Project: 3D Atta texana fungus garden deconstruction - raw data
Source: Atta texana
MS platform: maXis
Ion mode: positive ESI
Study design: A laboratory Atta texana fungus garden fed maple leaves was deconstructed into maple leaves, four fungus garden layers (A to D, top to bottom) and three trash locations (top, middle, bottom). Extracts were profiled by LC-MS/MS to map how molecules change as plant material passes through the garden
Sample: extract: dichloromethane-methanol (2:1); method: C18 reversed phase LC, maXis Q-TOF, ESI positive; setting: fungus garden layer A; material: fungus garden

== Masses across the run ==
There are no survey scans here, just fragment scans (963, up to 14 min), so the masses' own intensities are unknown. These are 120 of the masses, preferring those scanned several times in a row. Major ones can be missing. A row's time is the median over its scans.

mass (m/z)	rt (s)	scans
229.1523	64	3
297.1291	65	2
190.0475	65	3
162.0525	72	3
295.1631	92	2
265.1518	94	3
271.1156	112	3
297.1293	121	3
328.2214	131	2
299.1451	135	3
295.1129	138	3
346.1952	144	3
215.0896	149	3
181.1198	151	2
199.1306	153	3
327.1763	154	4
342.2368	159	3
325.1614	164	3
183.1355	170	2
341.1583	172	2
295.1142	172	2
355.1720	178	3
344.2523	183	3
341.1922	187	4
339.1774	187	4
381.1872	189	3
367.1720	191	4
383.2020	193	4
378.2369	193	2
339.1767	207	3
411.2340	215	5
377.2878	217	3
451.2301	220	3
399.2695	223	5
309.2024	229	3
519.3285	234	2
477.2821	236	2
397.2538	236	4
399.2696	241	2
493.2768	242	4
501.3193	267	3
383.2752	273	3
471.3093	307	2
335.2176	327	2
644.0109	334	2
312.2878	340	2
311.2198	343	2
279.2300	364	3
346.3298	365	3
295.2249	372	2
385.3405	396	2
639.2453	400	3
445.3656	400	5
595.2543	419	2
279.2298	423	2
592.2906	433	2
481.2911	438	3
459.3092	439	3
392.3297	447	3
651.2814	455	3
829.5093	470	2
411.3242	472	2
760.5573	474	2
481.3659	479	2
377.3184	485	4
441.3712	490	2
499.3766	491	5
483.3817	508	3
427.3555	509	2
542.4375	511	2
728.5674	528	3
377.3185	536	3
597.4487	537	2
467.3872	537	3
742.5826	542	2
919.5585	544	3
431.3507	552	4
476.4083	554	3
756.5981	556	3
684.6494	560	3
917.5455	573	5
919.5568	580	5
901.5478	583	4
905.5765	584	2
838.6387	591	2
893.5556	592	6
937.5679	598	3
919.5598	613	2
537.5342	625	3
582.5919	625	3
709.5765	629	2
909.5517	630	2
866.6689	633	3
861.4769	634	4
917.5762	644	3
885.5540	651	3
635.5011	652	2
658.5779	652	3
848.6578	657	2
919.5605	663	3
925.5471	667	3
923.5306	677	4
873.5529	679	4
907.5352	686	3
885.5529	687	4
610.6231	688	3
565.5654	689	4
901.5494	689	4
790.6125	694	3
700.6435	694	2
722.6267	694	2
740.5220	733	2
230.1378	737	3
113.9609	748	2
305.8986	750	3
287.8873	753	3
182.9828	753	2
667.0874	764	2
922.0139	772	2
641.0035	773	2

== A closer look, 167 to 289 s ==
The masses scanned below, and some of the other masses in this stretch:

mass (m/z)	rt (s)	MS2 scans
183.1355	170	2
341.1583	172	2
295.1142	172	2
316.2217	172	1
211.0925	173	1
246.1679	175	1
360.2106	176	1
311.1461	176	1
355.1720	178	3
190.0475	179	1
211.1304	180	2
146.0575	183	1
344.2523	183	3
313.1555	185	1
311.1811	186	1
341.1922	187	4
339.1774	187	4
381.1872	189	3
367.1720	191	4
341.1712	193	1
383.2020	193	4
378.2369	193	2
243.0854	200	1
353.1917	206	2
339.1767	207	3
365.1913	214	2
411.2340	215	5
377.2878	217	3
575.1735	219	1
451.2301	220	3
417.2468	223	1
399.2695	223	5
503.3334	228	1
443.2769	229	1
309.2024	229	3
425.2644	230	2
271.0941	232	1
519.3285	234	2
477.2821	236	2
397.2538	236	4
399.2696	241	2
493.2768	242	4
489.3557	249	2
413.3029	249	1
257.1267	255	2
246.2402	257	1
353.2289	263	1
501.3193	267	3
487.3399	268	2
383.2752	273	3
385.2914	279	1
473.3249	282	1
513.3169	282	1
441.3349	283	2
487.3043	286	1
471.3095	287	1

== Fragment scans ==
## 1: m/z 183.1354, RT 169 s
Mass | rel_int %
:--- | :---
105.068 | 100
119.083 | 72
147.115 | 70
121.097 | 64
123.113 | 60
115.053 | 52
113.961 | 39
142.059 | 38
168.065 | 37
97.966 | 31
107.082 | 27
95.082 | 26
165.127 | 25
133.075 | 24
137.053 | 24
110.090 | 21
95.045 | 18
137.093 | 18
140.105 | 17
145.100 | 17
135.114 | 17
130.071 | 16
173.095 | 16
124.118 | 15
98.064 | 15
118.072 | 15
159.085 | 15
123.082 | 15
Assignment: Tentative composition C9H20NaO2+.

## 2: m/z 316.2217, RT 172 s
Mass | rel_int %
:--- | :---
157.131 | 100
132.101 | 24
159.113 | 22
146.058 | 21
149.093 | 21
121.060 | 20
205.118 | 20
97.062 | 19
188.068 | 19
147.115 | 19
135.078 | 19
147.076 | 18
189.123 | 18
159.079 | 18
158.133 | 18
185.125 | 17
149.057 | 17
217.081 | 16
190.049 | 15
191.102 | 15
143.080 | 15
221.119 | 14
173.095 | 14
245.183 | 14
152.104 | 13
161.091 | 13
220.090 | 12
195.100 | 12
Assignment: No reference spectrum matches. Formula: undetermined. Low-mass fragments fit 147.076 C5H11N2O3+.

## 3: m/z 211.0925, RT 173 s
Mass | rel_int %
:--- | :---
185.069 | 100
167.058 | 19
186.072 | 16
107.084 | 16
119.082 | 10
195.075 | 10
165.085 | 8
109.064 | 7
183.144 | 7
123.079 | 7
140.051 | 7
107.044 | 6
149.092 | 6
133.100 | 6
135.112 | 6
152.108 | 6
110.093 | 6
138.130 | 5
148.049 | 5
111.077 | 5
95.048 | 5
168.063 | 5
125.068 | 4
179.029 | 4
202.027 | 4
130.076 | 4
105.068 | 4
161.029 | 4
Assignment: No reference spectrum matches. Formula: undetermined. Low-mass fragments fit 152.108 C9H14NO+, 149.092 C5H13N2O3+.

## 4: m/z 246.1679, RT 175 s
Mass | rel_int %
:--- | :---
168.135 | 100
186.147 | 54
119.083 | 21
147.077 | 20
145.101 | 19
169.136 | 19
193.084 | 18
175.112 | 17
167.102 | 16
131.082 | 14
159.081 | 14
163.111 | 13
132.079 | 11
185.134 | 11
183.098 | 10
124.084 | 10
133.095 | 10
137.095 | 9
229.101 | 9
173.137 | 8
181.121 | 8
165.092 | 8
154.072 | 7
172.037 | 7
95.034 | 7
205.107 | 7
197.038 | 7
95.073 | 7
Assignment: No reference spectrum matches. Formula: undetermined. Losses from the precursor: C2H4O2 to 186.147.

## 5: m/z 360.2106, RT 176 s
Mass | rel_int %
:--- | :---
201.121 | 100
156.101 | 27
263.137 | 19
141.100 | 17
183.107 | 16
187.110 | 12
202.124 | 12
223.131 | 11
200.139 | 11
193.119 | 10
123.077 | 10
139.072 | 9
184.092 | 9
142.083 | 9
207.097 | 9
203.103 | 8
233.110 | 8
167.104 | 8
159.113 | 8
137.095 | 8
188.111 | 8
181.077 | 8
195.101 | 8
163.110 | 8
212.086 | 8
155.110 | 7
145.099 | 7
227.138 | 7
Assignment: Tentative composition C16H30N3O6+. This scan alone may not settle the call.

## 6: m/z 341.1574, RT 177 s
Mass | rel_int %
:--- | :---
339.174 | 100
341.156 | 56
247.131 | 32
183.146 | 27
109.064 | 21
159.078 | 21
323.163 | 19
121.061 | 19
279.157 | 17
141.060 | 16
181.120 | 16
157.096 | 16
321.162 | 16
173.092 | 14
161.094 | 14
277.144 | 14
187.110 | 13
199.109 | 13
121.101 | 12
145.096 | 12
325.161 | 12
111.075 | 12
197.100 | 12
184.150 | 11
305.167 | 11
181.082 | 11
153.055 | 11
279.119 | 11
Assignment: Tentative composition C17H25O7+. This scan alone may not settle the call.

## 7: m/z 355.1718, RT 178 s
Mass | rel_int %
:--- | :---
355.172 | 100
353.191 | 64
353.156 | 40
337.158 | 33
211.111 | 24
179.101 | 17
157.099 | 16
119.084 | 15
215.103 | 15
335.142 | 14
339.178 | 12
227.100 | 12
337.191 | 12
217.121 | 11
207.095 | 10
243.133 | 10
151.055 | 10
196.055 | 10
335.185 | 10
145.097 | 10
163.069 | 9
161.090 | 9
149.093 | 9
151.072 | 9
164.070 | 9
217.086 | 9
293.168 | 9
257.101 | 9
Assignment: Tentative composition C16H28NaO7+. This scan alone may not settle the call.

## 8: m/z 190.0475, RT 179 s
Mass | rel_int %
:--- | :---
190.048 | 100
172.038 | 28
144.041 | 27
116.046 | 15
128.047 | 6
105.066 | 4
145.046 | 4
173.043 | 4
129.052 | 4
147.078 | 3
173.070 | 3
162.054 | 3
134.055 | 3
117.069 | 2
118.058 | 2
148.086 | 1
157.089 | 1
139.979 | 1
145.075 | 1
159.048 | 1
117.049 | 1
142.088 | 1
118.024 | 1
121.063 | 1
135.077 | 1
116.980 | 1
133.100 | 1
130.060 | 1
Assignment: C8H9NNaO3+; most likely C8H9NO3 as [M+Na]+. No structure assigned. This scan alone may not settle the call. Estimated probability 0.80.
Peaks:
- 190.048 C8H9NNaO3+ (precursor)
- 172.038 C8H7NNaO2+ (H2O lost)
- 144.041 C7H7NNaO+ (CH2O2 lost)
- 128.047 C7H7NNa+ (CH2O3 lost)
- 116.046 C6H7NNa+ (C2H2O3 lost)

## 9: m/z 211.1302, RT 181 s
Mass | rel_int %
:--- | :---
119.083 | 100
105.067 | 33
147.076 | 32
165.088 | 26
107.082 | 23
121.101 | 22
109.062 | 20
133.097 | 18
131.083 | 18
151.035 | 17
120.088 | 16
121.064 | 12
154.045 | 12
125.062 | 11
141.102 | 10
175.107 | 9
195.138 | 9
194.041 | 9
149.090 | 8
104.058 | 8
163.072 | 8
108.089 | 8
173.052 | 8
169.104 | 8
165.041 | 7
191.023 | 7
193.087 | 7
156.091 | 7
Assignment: Tentative composition C10H20NaO3+. Estimated probability 0.80.
Peaks:
- 165.088 C8H14NaO2+ (C2H6O lost)
- 121.101 C9H13+
- 109.062 C5H10NaO+

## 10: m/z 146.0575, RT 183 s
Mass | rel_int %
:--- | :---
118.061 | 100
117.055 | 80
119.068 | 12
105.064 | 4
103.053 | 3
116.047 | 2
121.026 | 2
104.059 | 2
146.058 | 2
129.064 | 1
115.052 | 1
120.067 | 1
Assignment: Tentative composition C7H9NNaO+. This spectrum alone may not be enough to confirm it.

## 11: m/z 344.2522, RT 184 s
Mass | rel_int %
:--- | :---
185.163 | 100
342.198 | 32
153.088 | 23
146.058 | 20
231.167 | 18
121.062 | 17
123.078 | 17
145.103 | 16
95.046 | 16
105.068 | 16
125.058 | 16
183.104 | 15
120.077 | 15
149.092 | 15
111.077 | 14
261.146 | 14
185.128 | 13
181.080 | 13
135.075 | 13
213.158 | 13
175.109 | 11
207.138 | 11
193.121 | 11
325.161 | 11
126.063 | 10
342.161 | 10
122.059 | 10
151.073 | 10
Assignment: Tentative composition C17H34N3O4+. This scan alone may not settle the call.

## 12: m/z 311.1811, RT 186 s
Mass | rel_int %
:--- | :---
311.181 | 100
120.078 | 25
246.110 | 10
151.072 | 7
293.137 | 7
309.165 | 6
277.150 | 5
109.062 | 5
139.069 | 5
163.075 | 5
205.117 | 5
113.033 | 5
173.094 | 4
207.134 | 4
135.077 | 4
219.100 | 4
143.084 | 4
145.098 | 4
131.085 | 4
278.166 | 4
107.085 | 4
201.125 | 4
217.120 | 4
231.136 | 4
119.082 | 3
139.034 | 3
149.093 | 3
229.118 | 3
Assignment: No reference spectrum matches. Formula: undetermined. Low-mass fragments fit 131.085 C10H11+, 119.082 C4H11N2O2+, 107.085 C8H11+.

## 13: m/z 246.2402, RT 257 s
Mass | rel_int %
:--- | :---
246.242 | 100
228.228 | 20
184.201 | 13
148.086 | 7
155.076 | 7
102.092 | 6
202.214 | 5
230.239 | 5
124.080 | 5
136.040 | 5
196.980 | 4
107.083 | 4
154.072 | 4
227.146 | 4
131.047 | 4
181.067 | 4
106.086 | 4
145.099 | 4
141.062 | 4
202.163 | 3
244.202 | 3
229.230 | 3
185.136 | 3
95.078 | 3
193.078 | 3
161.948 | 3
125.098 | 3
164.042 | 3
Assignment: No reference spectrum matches. Formula: undetermined.

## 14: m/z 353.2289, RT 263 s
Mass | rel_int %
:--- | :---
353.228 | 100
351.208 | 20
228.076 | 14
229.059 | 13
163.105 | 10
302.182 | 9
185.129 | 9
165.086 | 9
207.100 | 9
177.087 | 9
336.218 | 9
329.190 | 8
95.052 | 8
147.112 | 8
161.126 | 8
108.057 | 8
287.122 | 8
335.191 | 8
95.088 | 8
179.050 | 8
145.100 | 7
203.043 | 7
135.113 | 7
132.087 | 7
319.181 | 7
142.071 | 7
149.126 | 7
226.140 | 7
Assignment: Tentative composition C18H34NaO5+. This scan alone may not settle the call.

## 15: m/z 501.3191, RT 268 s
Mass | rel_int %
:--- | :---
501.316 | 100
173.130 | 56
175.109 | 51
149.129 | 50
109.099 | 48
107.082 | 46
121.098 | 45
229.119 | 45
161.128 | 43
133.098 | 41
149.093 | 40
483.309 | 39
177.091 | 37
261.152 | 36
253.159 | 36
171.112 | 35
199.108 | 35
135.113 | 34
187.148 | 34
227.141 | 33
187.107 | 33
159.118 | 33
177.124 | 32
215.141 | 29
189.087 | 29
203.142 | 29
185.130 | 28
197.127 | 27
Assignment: Tentative composition C28H46NaO6+. Estimated probability 0.57.
Peaks:
- 501.316 C28H46NaO6+ (precursor)
- 483.309 C28H44NaO5+ (H2O lost)
- 253.159 C18H21O+
- 229.119 C13H18NaO2+
- 227.141 C14H20NaO+
- 215.141 C13H20NaO+
- 203.142 C14H19O+
- 187.148 C14H19+
- 177.124 C10H18NaO+
- 177.091 C11H13O2+
- 175.109 C10H16NaO+
- 149.093 C8H14NaO+

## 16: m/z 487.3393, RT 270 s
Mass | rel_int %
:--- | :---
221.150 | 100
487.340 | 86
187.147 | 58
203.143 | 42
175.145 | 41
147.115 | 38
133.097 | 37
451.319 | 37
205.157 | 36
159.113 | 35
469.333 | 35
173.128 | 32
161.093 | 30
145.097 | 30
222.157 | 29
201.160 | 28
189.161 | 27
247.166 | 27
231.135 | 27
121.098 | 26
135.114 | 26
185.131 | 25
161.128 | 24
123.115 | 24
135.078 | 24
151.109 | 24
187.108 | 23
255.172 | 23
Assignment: The ion is C30H47O5+. This scan alone may not settle the call. Some main peaks are unassigned, so the spectrum may be mixed.

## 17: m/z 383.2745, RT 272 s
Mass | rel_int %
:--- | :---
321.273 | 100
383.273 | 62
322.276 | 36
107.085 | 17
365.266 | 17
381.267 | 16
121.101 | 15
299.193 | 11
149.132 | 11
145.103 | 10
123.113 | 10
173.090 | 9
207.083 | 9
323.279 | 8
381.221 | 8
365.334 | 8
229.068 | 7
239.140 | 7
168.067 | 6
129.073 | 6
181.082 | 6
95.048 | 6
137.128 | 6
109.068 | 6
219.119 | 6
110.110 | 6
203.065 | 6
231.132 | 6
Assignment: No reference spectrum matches. Formula: undetermined. Low-mass fragments fit 149.132 C11H17+, 121.101 C9H13+, 107.085 C8H11+.

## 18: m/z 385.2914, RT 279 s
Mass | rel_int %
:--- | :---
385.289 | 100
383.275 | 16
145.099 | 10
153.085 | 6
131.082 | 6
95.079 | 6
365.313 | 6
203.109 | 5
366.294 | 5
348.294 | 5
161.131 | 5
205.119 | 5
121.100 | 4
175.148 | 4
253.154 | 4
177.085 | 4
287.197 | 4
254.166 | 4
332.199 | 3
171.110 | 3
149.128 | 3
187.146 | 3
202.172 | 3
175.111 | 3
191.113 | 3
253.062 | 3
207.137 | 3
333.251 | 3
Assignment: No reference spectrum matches. Formula: undetermined. Low-mass fragments fit 149.128 C6H17N2O2+.

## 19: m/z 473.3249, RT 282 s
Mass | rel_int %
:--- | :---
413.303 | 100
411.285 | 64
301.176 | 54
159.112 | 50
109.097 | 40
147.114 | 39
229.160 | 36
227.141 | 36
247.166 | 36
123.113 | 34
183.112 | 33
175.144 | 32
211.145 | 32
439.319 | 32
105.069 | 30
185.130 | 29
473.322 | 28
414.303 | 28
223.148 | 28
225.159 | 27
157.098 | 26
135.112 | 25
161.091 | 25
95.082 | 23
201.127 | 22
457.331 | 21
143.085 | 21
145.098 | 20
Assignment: Tentative composition C29H45O5+. This scan alone may not settle the call. Some main peaks are unassigned, so the spectrum may be mixed.

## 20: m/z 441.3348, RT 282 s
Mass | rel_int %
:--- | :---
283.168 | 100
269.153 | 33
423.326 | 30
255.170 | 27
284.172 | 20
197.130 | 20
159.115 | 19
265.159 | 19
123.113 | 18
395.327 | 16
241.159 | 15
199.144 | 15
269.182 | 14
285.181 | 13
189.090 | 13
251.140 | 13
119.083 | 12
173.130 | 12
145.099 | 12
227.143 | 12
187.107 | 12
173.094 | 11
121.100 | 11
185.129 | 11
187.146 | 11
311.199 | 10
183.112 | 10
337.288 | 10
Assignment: Tentative composition C29H45O3+. This scan alone may not settle the call.

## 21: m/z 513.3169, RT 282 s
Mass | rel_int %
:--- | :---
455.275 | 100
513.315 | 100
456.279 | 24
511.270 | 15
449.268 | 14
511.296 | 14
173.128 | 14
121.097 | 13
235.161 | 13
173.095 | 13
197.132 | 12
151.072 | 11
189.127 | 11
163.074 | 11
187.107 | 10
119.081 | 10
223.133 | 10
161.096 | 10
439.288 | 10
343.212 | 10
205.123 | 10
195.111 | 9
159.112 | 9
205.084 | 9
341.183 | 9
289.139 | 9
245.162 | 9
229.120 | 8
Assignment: Tentative composition C29H46NaO6+. This scan alone may not settle the call. Estimated probability 0.78.
Peaks:
- 513.315 C29H46NaO6+ (precursor)
- 455.275 C26H40NaO5+ (C3H6O lost)
- 343.212 C18H31O6+
- 229.120 C13H18NaO2+
- 223.133 C13H19O3+
- 205.123 C13H17O2+
- 205.084 C10H14NaO3+
- 197.132 C15H17+
- 189.127 C13H17O+
- 173.095 C12H13O+
- 163.074 C8H12NaO2+
- 161.096 C11H13O+
- 151.072 C7H12NaO2+

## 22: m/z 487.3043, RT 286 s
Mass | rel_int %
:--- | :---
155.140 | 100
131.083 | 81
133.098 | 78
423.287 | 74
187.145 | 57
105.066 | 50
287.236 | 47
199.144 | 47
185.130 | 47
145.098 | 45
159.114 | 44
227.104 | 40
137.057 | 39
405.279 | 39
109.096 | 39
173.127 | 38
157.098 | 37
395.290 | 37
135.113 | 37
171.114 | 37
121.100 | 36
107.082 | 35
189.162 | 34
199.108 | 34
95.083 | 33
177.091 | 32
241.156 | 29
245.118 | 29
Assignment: Tentative composition C29H43O6+. This scan alone may not settle the call. Some main peaks are unassigned, so the spectrum may be mixed.

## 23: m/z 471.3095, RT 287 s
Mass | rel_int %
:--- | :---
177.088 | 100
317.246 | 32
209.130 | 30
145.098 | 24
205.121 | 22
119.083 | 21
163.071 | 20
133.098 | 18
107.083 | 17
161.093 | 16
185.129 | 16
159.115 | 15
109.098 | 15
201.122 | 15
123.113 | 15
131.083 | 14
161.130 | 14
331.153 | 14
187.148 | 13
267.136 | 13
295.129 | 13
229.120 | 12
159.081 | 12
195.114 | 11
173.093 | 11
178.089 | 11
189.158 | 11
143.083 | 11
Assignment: Tentative composition C29H43O5+. This scan alone may not settle the call. Some main peaks are unassigned, so the spectrum may be mixed.

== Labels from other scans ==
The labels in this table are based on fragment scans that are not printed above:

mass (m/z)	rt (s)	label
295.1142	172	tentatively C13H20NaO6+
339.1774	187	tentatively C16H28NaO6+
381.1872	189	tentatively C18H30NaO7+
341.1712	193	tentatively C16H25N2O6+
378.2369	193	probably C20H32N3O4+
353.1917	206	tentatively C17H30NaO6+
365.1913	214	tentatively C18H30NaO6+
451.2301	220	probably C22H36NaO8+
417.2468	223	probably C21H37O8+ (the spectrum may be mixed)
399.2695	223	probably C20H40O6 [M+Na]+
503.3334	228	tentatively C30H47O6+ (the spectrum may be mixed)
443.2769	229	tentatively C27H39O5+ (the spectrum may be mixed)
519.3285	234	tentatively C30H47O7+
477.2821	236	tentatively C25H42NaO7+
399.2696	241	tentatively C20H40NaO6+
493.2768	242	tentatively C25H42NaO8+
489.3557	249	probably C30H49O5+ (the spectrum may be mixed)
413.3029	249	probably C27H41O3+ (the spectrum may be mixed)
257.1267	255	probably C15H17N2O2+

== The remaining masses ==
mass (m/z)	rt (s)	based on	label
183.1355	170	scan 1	tentatively C9H20NaO2+
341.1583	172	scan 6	tentatively C17H25O7+
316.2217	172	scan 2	unknown
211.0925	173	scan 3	unknown
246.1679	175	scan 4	unknown
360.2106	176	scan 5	tentatively C16H30N3O6+
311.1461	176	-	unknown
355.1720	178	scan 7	tentatively C16H28NaO7+
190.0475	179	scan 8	probably C8H9NO3 [M+Na]+
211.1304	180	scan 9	tentatively C10H20NaO3+
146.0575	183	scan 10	tentatively C7H9NNaO+
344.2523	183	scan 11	tentatively C17H34N3O4+
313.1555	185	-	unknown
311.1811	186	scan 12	unknown
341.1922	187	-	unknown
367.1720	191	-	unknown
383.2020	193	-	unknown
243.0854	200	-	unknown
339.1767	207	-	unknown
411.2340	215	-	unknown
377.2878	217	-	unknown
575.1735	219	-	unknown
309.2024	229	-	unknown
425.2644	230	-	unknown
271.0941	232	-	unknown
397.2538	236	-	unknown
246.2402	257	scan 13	unknown
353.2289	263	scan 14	tentatively C18H34NaO5+
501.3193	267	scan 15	tentatively C28H46NaO6+
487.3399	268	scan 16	probably C30H47O5+ (the spectrum may be mixed)
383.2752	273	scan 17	unknown
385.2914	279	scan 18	unknown
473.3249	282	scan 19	tentatively C29H45O5+ (the spectrum may be mixed)
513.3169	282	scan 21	tentatively C29H46NaO6+
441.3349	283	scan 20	tentatively C29H45O3+
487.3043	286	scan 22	tentatively C29H43O6+ (the spectrum may be mixed)
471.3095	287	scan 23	tentatively C29H43O5+ (the spectrum may be mixed)